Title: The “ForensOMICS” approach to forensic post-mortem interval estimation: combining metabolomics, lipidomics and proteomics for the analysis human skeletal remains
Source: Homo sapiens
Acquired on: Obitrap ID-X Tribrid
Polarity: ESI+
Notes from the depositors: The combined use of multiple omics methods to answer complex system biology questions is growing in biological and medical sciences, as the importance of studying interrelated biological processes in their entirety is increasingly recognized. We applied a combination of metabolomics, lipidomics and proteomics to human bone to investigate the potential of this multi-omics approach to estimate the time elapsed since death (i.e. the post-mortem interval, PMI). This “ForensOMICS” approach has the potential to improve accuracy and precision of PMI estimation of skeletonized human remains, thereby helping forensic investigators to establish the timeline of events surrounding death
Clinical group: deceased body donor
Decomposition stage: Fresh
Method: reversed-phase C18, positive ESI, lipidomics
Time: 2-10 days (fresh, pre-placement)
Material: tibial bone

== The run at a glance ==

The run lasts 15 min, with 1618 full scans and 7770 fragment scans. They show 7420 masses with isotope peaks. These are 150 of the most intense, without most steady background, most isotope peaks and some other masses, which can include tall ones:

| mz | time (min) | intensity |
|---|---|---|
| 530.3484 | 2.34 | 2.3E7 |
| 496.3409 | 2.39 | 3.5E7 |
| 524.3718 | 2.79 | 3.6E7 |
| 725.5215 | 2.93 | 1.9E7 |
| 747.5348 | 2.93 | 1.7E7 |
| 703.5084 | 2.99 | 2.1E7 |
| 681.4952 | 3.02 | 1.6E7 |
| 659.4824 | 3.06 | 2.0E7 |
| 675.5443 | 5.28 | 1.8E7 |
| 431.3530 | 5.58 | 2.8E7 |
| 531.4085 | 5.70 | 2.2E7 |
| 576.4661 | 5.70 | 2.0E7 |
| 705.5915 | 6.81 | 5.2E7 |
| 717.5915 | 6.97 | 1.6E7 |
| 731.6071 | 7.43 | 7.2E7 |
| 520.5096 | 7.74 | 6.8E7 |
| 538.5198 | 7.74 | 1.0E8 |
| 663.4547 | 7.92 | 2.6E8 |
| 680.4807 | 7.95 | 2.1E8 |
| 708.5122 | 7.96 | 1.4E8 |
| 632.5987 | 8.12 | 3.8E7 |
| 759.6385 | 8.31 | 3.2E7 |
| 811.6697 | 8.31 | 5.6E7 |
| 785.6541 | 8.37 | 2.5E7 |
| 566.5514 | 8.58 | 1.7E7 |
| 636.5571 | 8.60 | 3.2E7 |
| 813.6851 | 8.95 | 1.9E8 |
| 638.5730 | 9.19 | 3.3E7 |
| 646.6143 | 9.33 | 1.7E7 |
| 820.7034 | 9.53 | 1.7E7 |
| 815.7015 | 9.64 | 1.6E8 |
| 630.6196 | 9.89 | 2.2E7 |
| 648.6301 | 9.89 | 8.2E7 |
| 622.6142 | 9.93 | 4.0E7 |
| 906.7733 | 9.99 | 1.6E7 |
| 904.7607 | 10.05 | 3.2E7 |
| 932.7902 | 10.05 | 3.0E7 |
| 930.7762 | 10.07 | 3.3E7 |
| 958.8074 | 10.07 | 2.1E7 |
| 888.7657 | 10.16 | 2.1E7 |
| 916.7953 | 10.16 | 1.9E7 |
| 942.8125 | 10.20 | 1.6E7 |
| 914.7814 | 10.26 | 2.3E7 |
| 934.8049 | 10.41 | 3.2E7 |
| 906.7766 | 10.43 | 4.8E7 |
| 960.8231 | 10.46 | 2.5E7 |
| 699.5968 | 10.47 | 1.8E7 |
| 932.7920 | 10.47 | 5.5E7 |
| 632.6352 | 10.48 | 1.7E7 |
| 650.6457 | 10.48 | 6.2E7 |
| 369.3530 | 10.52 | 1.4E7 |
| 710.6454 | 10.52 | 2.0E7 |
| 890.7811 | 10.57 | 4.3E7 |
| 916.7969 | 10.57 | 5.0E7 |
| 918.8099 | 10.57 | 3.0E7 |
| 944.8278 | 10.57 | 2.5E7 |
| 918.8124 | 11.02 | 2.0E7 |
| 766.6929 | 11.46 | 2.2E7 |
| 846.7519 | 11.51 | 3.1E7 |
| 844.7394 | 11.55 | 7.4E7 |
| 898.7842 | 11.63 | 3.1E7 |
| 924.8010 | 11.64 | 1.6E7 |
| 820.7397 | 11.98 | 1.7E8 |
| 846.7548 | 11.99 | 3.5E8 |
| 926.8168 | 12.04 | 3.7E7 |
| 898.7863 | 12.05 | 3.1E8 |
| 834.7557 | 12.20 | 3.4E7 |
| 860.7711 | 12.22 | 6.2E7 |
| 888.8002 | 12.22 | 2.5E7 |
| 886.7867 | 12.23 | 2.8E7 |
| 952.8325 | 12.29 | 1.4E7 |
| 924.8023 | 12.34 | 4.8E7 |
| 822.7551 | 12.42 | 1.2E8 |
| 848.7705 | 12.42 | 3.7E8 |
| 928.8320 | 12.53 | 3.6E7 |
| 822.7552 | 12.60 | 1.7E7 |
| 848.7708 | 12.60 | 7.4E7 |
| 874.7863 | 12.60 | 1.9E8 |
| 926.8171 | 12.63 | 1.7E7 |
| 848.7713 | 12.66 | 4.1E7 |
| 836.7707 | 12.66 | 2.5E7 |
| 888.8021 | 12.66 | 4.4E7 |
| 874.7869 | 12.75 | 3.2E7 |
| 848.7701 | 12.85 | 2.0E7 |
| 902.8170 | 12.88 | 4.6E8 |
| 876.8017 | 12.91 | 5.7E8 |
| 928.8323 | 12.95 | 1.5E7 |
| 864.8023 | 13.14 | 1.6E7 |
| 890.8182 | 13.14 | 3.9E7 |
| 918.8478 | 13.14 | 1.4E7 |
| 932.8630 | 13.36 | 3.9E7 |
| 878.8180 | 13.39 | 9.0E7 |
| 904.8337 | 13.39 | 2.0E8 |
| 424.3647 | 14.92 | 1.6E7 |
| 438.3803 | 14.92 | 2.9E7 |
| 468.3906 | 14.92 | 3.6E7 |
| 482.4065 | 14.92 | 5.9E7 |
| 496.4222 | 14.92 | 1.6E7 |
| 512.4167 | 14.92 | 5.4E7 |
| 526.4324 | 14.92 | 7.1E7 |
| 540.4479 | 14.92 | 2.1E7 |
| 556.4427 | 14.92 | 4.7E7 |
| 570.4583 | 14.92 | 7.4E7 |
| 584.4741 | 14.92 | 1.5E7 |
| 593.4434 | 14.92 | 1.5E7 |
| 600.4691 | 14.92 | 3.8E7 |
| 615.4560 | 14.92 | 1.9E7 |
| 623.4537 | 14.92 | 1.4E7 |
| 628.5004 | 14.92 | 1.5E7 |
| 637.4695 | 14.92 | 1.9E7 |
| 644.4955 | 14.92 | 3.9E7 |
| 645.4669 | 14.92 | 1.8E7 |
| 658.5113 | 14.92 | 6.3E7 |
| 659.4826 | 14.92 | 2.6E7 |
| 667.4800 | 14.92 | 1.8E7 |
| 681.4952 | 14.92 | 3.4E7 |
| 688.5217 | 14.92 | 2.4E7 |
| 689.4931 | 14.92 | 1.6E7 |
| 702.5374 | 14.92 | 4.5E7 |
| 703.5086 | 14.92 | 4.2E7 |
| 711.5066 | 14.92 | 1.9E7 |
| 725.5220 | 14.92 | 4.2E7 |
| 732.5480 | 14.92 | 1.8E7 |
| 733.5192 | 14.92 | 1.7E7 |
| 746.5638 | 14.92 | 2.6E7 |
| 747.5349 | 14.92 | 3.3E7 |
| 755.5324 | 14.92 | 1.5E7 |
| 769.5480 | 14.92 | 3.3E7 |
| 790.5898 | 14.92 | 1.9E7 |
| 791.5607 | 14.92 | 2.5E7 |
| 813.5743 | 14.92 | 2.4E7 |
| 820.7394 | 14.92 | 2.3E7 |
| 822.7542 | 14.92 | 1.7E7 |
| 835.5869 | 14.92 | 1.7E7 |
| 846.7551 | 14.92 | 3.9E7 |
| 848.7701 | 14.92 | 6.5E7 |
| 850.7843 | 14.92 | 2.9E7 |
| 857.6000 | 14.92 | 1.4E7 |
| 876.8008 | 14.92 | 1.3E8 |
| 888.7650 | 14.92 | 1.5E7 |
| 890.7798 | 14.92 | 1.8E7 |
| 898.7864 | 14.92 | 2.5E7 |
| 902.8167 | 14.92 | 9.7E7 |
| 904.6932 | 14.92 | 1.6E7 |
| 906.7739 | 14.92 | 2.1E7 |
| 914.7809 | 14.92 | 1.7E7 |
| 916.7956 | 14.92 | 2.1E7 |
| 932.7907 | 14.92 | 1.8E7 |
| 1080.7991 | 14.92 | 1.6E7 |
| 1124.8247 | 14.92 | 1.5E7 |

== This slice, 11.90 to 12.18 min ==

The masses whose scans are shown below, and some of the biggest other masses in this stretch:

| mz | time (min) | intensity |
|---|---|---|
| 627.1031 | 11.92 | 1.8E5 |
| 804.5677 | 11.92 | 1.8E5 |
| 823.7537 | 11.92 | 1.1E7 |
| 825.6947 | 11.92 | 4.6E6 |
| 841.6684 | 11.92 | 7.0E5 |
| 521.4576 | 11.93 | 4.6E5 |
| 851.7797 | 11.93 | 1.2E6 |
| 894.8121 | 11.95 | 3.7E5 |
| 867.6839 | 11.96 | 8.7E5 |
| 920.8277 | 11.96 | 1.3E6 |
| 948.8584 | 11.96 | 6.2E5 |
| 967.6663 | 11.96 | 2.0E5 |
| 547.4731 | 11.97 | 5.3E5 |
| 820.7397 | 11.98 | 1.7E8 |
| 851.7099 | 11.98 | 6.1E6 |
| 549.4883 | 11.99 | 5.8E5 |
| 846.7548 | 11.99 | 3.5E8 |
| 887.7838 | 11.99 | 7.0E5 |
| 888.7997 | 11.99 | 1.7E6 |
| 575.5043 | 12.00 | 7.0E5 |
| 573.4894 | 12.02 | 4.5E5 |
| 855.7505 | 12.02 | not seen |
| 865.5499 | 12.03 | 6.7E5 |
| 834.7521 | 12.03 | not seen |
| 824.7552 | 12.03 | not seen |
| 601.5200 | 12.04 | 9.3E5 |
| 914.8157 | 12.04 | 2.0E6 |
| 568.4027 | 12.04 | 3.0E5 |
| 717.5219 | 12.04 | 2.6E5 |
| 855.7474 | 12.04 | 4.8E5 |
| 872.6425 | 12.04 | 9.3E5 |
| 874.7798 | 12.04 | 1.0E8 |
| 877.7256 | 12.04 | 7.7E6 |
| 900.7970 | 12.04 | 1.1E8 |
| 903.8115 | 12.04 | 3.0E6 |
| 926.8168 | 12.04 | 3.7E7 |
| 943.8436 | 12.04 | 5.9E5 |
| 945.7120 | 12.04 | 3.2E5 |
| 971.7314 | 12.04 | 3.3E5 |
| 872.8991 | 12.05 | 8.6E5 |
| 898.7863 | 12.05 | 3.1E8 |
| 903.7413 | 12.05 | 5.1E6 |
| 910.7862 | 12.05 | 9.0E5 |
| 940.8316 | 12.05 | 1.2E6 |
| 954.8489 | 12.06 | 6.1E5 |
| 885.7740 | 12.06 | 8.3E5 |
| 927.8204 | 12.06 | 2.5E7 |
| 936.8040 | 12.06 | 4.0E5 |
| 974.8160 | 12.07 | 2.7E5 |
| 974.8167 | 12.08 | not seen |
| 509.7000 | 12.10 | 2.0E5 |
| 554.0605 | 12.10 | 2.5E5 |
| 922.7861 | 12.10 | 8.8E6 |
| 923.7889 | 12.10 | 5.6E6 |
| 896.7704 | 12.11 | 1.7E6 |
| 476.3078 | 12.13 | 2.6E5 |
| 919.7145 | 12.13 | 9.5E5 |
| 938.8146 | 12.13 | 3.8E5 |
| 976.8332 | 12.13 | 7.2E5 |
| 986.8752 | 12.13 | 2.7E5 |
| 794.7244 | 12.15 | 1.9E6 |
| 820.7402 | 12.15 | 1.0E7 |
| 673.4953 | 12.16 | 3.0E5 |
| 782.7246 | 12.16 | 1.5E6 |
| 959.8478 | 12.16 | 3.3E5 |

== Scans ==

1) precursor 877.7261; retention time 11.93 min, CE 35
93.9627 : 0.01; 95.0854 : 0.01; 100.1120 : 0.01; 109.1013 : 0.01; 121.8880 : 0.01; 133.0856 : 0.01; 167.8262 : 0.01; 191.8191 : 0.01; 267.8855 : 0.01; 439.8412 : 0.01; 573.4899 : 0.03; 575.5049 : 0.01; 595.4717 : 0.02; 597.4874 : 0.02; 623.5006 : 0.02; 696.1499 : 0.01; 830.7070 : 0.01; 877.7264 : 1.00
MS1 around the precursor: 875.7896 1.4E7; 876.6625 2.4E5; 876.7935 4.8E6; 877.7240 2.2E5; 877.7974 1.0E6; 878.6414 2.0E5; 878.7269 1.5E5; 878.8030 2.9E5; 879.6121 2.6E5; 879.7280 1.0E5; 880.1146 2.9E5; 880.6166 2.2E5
Composition C55H98NaO6+; not identified further. Confidence 0.97. Likely class: Glycerolipids. A better scan would help confirm this. The spectrum may be mixed.
Peak assignments: 877.7264: precursor; 623.5006: C39H68NaO4+; 575.5049: C37H67O4+; 109.1013: C8H13+; 95.0854: C7H11+

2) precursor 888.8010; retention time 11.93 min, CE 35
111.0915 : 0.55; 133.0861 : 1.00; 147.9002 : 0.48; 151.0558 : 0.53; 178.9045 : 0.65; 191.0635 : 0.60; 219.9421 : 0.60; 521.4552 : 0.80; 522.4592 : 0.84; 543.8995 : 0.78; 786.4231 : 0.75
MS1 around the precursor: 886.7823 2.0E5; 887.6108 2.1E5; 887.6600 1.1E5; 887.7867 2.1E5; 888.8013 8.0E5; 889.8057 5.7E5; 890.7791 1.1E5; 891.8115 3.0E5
Tentative composition C56H106NO6+.

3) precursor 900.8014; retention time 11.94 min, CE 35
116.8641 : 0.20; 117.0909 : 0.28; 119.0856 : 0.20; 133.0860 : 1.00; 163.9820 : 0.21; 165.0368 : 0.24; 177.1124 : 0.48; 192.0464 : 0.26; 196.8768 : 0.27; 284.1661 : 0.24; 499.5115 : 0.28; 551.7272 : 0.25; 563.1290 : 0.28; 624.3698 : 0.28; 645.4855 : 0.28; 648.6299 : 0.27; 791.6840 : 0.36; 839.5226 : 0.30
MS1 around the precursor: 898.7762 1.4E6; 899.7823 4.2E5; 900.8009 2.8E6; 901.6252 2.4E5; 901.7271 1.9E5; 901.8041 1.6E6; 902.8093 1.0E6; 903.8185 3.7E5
Composition C57H106NO6+; not identified further.

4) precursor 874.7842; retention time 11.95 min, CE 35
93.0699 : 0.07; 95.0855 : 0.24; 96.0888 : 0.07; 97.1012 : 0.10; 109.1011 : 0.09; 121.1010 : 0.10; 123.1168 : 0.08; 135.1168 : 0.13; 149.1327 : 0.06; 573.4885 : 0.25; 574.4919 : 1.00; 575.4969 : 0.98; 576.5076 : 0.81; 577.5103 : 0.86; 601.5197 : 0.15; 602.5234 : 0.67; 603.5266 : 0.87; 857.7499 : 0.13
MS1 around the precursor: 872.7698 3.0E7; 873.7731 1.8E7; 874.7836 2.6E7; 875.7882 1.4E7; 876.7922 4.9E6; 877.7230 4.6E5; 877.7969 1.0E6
Composition C55H104NO6+; not identified further.

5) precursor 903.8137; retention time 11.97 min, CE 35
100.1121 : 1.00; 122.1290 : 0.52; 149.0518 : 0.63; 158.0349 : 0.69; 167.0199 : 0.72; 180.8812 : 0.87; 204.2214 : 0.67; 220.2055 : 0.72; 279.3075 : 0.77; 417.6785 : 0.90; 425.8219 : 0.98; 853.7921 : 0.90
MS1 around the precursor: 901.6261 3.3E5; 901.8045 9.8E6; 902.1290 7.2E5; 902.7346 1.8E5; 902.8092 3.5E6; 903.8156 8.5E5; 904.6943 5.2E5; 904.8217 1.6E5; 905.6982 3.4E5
Tentative composition C56H107N2O6+. This ion alone may not settle the call.

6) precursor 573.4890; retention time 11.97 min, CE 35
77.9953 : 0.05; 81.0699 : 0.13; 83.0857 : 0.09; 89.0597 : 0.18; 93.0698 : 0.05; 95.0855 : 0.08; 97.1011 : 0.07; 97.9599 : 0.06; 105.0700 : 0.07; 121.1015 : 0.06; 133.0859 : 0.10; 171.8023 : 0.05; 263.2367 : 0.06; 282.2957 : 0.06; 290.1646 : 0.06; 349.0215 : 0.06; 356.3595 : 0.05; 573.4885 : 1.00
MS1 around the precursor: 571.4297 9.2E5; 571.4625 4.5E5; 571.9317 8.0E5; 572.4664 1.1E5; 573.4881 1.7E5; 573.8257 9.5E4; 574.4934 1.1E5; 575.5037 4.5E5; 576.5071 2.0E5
Tentative composition C37H65O4+. A better scan would help confirm this. Confidence 0.84.
Peak assignments: 573.4885: precursor; 263.2367: C18H31O+; 121.1015: C9H13+; 105.0700: C8H9+; 97.1011: C7H13+; 95.0855: C7H11+; 93.0698: C7H9+; 83.0857: C6H11+; 81.0699: C6H9+

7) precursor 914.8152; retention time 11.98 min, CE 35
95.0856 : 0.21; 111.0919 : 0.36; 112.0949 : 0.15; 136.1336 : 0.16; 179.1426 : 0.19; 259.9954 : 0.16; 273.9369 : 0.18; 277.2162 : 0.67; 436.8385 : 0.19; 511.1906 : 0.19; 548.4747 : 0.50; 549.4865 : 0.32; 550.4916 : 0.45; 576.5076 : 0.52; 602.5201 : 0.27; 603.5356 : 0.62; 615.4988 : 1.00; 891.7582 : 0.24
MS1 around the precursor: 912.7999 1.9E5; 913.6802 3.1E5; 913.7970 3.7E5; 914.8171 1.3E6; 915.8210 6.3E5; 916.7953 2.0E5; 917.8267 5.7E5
Tentative composition C58H108NO6+. A better scan would help confirm this.

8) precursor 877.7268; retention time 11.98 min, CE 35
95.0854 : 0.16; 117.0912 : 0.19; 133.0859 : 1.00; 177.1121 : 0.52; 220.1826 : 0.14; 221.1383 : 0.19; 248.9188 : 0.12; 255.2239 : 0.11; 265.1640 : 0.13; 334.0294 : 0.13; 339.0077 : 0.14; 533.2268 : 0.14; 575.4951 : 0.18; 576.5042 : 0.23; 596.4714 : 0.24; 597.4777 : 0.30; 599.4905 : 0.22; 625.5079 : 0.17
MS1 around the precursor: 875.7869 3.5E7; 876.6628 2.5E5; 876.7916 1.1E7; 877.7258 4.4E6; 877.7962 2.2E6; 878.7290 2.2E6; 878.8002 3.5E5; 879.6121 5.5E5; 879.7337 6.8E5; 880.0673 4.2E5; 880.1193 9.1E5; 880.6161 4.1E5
C55H98NaO6+; most likely C55H98O6 as [M+Na]+. No structure assigned. Confidence 0.92. Likely class: Glycerolipids. A better scan would help confirm this.
Peak assignments: 265.1640: C12H25O6+; 220.1826: C15H24O+•; 117.0912: C6H13O2+; 95.0854: C7H11+

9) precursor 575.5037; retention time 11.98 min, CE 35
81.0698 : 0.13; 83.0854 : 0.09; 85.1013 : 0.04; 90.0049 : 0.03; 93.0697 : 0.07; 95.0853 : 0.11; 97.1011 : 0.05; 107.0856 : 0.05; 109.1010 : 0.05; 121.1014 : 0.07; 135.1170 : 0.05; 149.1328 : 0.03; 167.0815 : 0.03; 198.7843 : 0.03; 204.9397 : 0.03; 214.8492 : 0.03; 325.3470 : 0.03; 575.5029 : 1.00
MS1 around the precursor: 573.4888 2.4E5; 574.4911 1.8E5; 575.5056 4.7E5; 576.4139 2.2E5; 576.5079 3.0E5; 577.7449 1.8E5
Composition C37H67O4+; not identified further. Confidence 1.00. Likely class: Glycerolipids.
Peak assignments: 575.5029: precursor; 325.3470: C22H45O+; 149.1328: C11H17+; 135.1170: C10H15+; 121.1014: C9H13+; 109.1010: C8H13+; 107.0856: C8H11+; 97.1011: C7H13+; 95.0853: C7H11+; 93.0697: C7H9+; 85.1013: C6H13+; 83.0854: C6H11+; 81.0698: C6H9+

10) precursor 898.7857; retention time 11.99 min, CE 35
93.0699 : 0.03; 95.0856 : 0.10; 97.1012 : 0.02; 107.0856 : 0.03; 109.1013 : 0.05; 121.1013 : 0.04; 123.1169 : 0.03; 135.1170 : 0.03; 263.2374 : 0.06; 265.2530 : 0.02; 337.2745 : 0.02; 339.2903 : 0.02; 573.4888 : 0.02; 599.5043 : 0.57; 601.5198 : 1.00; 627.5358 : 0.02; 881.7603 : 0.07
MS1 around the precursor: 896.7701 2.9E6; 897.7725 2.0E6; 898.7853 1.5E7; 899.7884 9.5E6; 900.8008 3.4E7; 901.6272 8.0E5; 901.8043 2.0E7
Level 3: TG 54:5 | C57H100O6 | [M+NH4]+.
Peak assignments: 881.7603: C57H101O6+ (NH3 lost); 601.5198: C39H69O4+; 599.5043: C39H67O4+; 263.2374: C18H31O+; 121.1013: C9H13+; 109.1013: C8H13+; 95.0856: C7H11+

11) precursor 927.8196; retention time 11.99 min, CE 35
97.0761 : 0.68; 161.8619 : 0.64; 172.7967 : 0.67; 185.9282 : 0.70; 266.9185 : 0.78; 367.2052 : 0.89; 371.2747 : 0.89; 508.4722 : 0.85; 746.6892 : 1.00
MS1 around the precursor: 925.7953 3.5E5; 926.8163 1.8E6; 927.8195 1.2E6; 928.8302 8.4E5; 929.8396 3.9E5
Tentative composition C59H108NO6+. The selected precursor is its M+1 isotope peak.

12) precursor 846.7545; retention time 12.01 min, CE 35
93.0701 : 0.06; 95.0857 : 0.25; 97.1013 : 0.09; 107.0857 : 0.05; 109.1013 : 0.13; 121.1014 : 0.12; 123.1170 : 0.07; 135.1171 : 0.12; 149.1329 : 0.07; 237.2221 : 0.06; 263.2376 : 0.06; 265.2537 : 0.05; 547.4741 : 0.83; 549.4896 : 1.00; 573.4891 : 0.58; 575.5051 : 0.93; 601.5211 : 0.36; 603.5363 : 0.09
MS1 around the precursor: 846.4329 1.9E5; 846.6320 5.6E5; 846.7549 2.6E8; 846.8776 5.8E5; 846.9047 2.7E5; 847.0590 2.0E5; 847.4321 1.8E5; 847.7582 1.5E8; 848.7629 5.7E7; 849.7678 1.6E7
[M+NH4]+ of TG 50:3, C53H96O6 (rule-based lipid annotation).
Peak assignments: 603.5363: C39H71O4+; 601.5211: C39H69O4+; 575.5051: C37H67O4+; 573.4891: C37H65O4+; 549.4896: C35H65O4+; 547.4741: C35H63O4+; 263.2376: C18H31O+; 237.2221: C16H29O+; 149.1329: C11H17+; 135.1171: C10H15+; 123.1170: C9H15+; 121.1014: C9H13+; 109.1013: C8H13+; 107.0857: C8H11+; 97.1013: C7H13+; 95.0857: C7H11+; 93.0701: C7H9+

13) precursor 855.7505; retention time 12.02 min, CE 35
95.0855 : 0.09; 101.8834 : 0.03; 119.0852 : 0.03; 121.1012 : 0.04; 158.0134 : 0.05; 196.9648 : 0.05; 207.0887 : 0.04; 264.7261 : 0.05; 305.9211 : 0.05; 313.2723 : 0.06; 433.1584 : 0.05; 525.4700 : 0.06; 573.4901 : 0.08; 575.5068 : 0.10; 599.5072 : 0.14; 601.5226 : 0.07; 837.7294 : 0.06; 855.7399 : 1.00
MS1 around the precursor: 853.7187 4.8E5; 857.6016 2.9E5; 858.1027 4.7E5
By mass alone: 121.1012 C9H13+, 119.0852 C9H11+, 95.0855 C7H11+.

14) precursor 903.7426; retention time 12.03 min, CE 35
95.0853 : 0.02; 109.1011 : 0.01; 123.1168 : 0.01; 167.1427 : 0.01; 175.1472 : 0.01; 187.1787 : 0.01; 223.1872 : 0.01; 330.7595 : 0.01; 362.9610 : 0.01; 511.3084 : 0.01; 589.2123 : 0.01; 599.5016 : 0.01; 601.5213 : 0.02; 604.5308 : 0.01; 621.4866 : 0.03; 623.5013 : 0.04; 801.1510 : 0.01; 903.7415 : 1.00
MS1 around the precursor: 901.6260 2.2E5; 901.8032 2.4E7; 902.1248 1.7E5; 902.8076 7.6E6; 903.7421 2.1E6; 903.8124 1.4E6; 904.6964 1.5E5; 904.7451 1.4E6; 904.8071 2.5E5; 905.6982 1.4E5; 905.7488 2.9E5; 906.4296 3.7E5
Appears at about the same time as scan 10, and together they fit one molecule, C57H100O6, as [M+NH4]+ there and [M+Na]+ here. The ion is then C57H100NaO6+.
Peak assignments: 903.7415: precursor; 601.5213: C39H69O4+; 175.1472: C13H19+; 167.1427: C11H19O+; 123.1168: C9H15+; 109.1011: C8H13+; 95.0853: C7H11+

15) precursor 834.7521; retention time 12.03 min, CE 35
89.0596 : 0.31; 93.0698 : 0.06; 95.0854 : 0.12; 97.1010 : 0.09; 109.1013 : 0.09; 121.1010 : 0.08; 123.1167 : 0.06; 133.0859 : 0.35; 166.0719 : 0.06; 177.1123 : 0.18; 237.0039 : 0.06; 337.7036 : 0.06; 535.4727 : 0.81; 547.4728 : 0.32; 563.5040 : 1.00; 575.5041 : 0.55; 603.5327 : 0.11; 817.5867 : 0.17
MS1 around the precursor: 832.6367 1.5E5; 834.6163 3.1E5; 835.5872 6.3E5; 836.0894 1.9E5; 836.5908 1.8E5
triacylglycerol; TG 49:2; C52H96O6; [M+NH4]+.
Peak assignments: 603.5327: C39H71O4+; 575.5041: C37H67O4+; 563.5040: C36H67O4+; 547.4728: C35H63O4+; 535.4727: C34H63O4+; 166.0719: C5H12NO5+; 123.1167: C9H15+; 121.1010: C9H13+; 109.1013: C8H13+; 97.1010: C7H13+; 95.0854: C7H11+; 93.0698: C7H9+

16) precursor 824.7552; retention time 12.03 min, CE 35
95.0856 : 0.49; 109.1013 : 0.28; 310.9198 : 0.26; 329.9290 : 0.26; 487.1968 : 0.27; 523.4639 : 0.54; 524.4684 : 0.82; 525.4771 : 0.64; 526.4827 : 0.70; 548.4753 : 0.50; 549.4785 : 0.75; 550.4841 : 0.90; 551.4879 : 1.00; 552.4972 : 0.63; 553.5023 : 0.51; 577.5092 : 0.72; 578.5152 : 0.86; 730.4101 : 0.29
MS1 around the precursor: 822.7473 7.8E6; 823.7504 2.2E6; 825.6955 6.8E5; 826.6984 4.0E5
By mass alone: 109.1013 C8H13+, 95.0856 C7H11+.

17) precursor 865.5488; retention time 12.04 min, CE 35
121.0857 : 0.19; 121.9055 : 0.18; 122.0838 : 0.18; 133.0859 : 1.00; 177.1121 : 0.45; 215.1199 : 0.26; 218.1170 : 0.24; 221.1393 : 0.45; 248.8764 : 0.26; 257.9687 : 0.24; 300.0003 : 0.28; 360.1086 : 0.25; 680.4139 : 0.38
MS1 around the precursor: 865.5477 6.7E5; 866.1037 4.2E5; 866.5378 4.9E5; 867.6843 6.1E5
By mass alone: 121.0857 C5H13O3+.

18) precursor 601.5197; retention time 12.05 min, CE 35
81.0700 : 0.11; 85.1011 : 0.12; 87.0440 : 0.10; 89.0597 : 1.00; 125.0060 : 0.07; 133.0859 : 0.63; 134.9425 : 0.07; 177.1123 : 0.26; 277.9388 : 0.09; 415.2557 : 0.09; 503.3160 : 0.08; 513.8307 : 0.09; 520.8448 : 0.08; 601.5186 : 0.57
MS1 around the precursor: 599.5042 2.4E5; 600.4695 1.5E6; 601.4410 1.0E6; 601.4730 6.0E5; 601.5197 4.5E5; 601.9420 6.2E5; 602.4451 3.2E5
Elutes with scan 10, which has this ion among its fragments, so it may be a piece formed before the scan. From this scan alone: By mass alone: 89.0597 C4H9O2+, 87.0440 C4H7O2+, 85.1011 C6H13+, 81.0700 C6H9+. The spectrum may be mixed.

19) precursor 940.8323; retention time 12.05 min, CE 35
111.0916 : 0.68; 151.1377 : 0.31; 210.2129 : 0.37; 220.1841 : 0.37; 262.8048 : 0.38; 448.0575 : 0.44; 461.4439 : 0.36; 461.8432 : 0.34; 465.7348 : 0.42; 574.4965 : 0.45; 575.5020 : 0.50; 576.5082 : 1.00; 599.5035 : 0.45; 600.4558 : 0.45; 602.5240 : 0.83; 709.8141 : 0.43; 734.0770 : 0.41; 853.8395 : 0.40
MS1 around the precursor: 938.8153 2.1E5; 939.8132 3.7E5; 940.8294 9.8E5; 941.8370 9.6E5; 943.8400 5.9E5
Tentative composition C60H110NO6+.

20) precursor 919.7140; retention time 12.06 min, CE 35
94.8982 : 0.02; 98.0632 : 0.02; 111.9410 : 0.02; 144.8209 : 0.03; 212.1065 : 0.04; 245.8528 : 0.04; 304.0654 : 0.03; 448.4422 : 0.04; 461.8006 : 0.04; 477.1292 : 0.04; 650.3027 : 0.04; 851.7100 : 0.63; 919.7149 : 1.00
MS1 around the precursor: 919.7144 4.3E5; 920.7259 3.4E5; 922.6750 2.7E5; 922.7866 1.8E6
Tentative composition C57H100KO6+.
Peak assignments: 919.7149: precursor; 851.7100: C55H95O6+ (C2H5K lost)

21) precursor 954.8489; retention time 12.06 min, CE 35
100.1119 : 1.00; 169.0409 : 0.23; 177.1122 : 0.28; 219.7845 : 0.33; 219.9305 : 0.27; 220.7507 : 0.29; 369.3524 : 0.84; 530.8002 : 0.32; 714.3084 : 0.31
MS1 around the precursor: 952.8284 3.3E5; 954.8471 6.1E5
Tentative composition C61H112NO6+. Confidence 0.85. Likely class: Glycerolipids.
Peak assignments: 369.3524: C27H45+

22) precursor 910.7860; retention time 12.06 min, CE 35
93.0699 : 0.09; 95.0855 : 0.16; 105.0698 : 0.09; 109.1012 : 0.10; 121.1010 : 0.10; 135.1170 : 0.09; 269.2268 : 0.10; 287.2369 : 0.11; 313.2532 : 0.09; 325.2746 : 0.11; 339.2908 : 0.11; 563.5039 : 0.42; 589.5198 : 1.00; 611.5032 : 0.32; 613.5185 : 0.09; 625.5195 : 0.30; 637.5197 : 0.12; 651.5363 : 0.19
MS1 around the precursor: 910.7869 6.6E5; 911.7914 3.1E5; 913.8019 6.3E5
Lipid: TG 55:6 (C58H100O6, [M+NH4]+). Sum composition; the individual chains are not resolved.
Peak assignments: 651.5363: C43H71O4+; 637.5197: C42H69O4+; 625.5195: C41H69O4+; 613.5185: C40H69O4+; 611.5032: C40H67O4+; 589.5198: C38H69O4+; 563.5039: C36H67O4+; 339.2908: C24H37N+•; 325.2746: C20H37O3+; 313.2532: C22H33O+; 287.2369: C20H31O+; 269.2268: C20H29+; 135.1170: C10H15+; 121.1010: C9H13+; 109.1012: C8H13+; 105.0698: C8H9+; 95.0855: C7H11+; 93.0699: C7H9+

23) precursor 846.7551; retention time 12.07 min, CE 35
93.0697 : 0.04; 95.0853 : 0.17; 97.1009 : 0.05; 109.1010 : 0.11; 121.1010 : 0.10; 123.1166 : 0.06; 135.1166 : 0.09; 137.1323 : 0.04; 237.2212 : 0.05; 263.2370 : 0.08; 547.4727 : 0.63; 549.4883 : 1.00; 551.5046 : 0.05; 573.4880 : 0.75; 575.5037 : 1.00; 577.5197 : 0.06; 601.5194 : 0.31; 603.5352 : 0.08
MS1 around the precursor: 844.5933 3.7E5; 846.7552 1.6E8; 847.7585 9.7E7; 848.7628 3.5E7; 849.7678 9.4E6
Level 3: TG 50:3 | C53H96O6 | [M+NH4]+.
Peak assignments: 603.5352: C39H71O4+; 601.5194: C39H69O4+; 577.5197: C37H69O4+; 575.5037: C37H67O4+; 573.4880: C37H65O4+; 551.5046: C35H67O4+; 549.4883: C35H65O4+; 547.4727: C35H63O4+; 263.2370: C18H31O+; 237.2212: C16H29O+; 135.1166: C10H15+; 123.1166: C9H15+; 121.1010: C9H13+; 109.1010: C8H13+; 97.1009: C7H13+; 95.0853: C7H11+

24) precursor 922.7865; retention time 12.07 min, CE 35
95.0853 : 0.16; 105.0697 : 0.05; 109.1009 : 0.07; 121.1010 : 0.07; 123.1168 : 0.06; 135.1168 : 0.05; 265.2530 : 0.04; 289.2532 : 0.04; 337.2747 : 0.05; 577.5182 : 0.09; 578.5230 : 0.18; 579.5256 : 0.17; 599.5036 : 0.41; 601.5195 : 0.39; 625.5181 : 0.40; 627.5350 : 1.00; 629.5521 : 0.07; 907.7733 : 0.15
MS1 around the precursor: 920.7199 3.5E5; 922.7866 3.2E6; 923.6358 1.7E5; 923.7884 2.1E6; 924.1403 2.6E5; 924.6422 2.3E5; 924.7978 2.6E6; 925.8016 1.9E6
C59H104NO6+; most likely C59H100O6 as [M+NH4]+. No structure assigned. Confidence 0.98. Likely class: Glycerolipids.
Peak assignments: 629.5521: C41H73O4+; 627.5350: C41H71O4+; 625.5181: C41H69O4+; 601.5195: C39H69O4+; 599.5036: C39H67O4+; 577.5182: C37H69O4+; 337.2747: C21H37O3+; 289.2532: C20H33O+; 135.1168: C10H15+; 123.1168: C9H15+; 121.1010: C9H13+; 109.1009: C8H13+; 105.0697: C8H9+; 95.0853: C7H11+

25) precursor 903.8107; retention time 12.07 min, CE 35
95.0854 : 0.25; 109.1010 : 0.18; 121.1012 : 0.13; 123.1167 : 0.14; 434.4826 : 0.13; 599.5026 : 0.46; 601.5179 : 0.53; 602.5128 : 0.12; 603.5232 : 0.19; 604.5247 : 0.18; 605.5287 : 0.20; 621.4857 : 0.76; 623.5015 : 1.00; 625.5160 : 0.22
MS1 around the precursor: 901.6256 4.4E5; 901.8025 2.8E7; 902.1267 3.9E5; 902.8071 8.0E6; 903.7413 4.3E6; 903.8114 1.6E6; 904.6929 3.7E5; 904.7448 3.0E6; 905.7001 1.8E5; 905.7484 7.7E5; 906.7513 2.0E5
By mass alone: 123.1167 C9H15+, 121.1012 C9H13+, 109.1010 C8H13+, 95.0854 C7H11+. The spectrum may be mixed.

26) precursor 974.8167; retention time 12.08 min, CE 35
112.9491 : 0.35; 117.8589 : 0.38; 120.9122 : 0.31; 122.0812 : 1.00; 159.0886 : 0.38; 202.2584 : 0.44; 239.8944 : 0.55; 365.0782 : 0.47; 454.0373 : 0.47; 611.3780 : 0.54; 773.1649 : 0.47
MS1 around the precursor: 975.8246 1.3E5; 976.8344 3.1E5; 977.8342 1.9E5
Tentative composition C63H108NO6+. Some main peaks are unassigned, so the spectrum may be mixed.

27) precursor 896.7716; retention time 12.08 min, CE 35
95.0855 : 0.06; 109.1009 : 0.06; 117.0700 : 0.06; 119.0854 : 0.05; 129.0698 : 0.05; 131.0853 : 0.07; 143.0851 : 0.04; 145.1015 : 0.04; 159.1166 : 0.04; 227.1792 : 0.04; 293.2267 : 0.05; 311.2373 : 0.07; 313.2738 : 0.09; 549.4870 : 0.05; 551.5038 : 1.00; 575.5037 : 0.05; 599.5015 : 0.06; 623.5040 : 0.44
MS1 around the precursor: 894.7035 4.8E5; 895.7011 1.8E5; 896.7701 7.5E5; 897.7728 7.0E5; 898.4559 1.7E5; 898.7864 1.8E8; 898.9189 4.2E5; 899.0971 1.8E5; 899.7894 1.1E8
Level 3: TG 54:6 | C57H98O6 | [M+NH4]+.
Peak assignments: 623.5040: C41H67O4+; 599.5015: C39H67O4+; 575.5037: C37H67O4+; 551.5038: C35H67O4+; 549.4870: C35H65O4+; 313.2738: C19H37O3+; 311.2373: C22H31O+; 293.2267: C22H29+; 227.1792: C17H23+; 159.1166: C12H15+; 131.0853: C10H11+; 129.0698: C10H9+; 119.0854: C9H11+; 117.0700: C9H9+; 109.1009: C8H13+; 95.0855: C7H11+

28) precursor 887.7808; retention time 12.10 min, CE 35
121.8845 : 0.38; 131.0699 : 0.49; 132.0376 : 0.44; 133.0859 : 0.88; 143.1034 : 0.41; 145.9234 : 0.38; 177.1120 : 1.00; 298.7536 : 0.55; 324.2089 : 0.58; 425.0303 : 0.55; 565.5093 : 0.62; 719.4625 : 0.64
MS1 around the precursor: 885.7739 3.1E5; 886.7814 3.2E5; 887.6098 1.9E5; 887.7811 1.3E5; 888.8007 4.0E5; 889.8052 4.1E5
Composition C55H103N2O6+; not identified further. This ion alone may not settle the call. The spectrum may be mixed.

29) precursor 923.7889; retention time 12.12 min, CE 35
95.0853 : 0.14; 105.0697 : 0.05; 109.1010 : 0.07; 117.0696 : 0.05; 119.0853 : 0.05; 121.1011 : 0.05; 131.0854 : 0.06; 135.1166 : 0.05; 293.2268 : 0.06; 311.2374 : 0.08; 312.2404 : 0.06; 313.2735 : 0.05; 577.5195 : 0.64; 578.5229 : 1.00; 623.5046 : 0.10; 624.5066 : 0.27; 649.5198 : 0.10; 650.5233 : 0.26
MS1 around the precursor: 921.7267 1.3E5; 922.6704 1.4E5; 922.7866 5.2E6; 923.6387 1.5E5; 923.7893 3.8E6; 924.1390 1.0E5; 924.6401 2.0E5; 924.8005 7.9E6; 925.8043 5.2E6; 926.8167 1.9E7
Composition C59H104NO6+; not identified further. The selected precursor is its M+1 isotope peak.

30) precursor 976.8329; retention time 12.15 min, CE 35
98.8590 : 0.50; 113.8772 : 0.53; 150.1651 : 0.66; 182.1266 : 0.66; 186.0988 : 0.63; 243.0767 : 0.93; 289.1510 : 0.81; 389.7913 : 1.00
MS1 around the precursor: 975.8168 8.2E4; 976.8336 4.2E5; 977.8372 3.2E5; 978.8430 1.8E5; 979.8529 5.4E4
Tentative composition C63H110NO6+. Some main peaks are unassigned, so the spectrum may be mixed.

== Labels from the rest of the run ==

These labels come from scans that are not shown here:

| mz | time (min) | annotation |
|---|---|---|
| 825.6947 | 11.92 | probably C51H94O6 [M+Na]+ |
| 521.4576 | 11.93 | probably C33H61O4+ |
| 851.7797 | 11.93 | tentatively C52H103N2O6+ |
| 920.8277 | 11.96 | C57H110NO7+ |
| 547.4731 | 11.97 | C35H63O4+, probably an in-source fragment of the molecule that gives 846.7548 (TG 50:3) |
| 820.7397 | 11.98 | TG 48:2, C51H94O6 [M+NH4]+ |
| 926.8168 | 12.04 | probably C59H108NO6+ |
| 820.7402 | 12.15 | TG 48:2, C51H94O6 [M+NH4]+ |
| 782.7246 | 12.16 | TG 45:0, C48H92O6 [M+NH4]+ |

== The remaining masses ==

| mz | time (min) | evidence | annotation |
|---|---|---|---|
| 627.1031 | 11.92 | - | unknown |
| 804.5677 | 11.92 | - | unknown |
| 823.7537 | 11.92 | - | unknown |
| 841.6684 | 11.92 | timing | probably [M+K]+ of the molecule that gives 825.6947 (C51H94O6) |
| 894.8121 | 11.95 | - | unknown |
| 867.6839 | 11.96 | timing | probably [M+K]+ of the molecule that gives 846.7548 (TG 50:3) |
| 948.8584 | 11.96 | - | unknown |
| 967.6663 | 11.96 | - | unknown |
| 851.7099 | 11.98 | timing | probably [M+Na]+ of the molecule that gives 846.7548 (TG 50:3) |
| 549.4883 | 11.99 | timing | probably an in-source fragment of the molecule that gives 846.7548 (TG 50:3) |
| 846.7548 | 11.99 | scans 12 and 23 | TG 50:3, C53H96O6 [M+NH4]+ |
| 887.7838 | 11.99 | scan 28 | probably C55H103N2O6+ (the spectrum may be mixed) |
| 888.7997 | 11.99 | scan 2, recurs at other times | tentatively C56H106NO6+ (perhaps background, or a peak's tail) |
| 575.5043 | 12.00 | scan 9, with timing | C37H67O4+, probably an in-source fragment of the molecule that gives 846.7548 (TG 50:3) |
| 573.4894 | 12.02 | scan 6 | tentatively C37H65O4+ |
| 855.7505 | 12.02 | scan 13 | unknown |
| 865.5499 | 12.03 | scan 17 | unknown |
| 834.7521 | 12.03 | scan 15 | TG 49:2, C52H96O6 [M+NH4]+ (not in the survey scan, so doubtful) |
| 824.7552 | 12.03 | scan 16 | unknown |
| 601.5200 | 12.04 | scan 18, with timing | probably an in-source fragment of the molecule that gives 898.7863 (TG 54:5) |
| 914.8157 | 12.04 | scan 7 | tentatively C58H108NO6+ |
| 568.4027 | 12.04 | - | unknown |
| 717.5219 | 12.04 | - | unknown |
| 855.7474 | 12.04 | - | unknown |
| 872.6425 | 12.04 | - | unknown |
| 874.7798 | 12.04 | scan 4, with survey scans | probably an isotope peak of 872.7707, and not the ion that its scan alone suggests |
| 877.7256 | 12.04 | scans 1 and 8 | probably C55H98O6 [M+Na]+ |
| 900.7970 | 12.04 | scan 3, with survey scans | probably an isotope peak of 898.7863, and not the ion that its scan alone suggests |
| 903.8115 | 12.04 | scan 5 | tentatively C56H107N2O6+ |
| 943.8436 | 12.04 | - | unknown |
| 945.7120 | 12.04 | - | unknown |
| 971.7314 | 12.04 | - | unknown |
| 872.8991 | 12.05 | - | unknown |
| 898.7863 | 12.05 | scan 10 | TG 54:5, C57H100O6 [M+NH4]+ |
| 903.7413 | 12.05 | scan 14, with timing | probably [M+Na]+ of the molecule that gives 898.7863 (TG 54:5) |
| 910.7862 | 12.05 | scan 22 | TG 55:6, C58H100O6 [M+NH4]+ |
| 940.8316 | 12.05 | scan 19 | tentatively C60H110NO6+ |
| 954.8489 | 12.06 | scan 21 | tentatively C61H112NO6+ |
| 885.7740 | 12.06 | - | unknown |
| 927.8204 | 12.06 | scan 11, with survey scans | probably an isotope peak of 926.8168 |
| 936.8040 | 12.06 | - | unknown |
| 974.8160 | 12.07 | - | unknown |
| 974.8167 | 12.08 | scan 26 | tentatively C63H108NO6+ (the spectrum may be mixed) (not in the survey scan, so doubtful) |
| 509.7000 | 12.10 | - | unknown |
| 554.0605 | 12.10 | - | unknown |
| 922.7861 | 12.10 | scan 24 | probably C59H100O6 [M+NH4]+ |
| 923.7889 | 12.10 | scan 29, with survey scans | probably an isotope peak of 922.7861 |
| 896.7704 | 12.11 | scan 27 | TG 54:6, C57H98O6 [M+NH4]+ |
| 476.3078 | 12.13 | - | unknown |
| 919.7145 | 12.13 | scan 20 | tentatively C57H100KO6+ |
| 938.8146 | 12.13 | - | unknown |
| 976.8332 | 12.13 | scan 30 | tentatively C63H110NO6+ (the spectrum may be mixed) |
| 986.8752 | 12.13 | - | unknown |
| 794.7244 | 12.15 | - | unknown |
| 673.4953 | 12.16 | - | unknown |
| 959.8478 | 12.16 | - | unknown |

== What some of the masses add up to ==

- At 11.92 min, 2 masses probably come from one molecule, C51H94O6: 825.6947 [M+Na]+ and 841.6684 [M+K]+.
- At 11.99 min, 6 masses probably come from one molecule, TG 50:3 (C53H96O6): 846.7548 [M+NH4]+, 851.7099 [M+Na]+, 867.6839 [M+K]+, 547.4731 fragment, 549.4883 fragment and 575.5043 fragment.
- At 12.05 min, 3 masses probably come from one molecule, TG 54:5 (C57H100O6): 898.7863 [M+NH4]+, 903.7413 [M+Na]+ and 601.5200 fragment.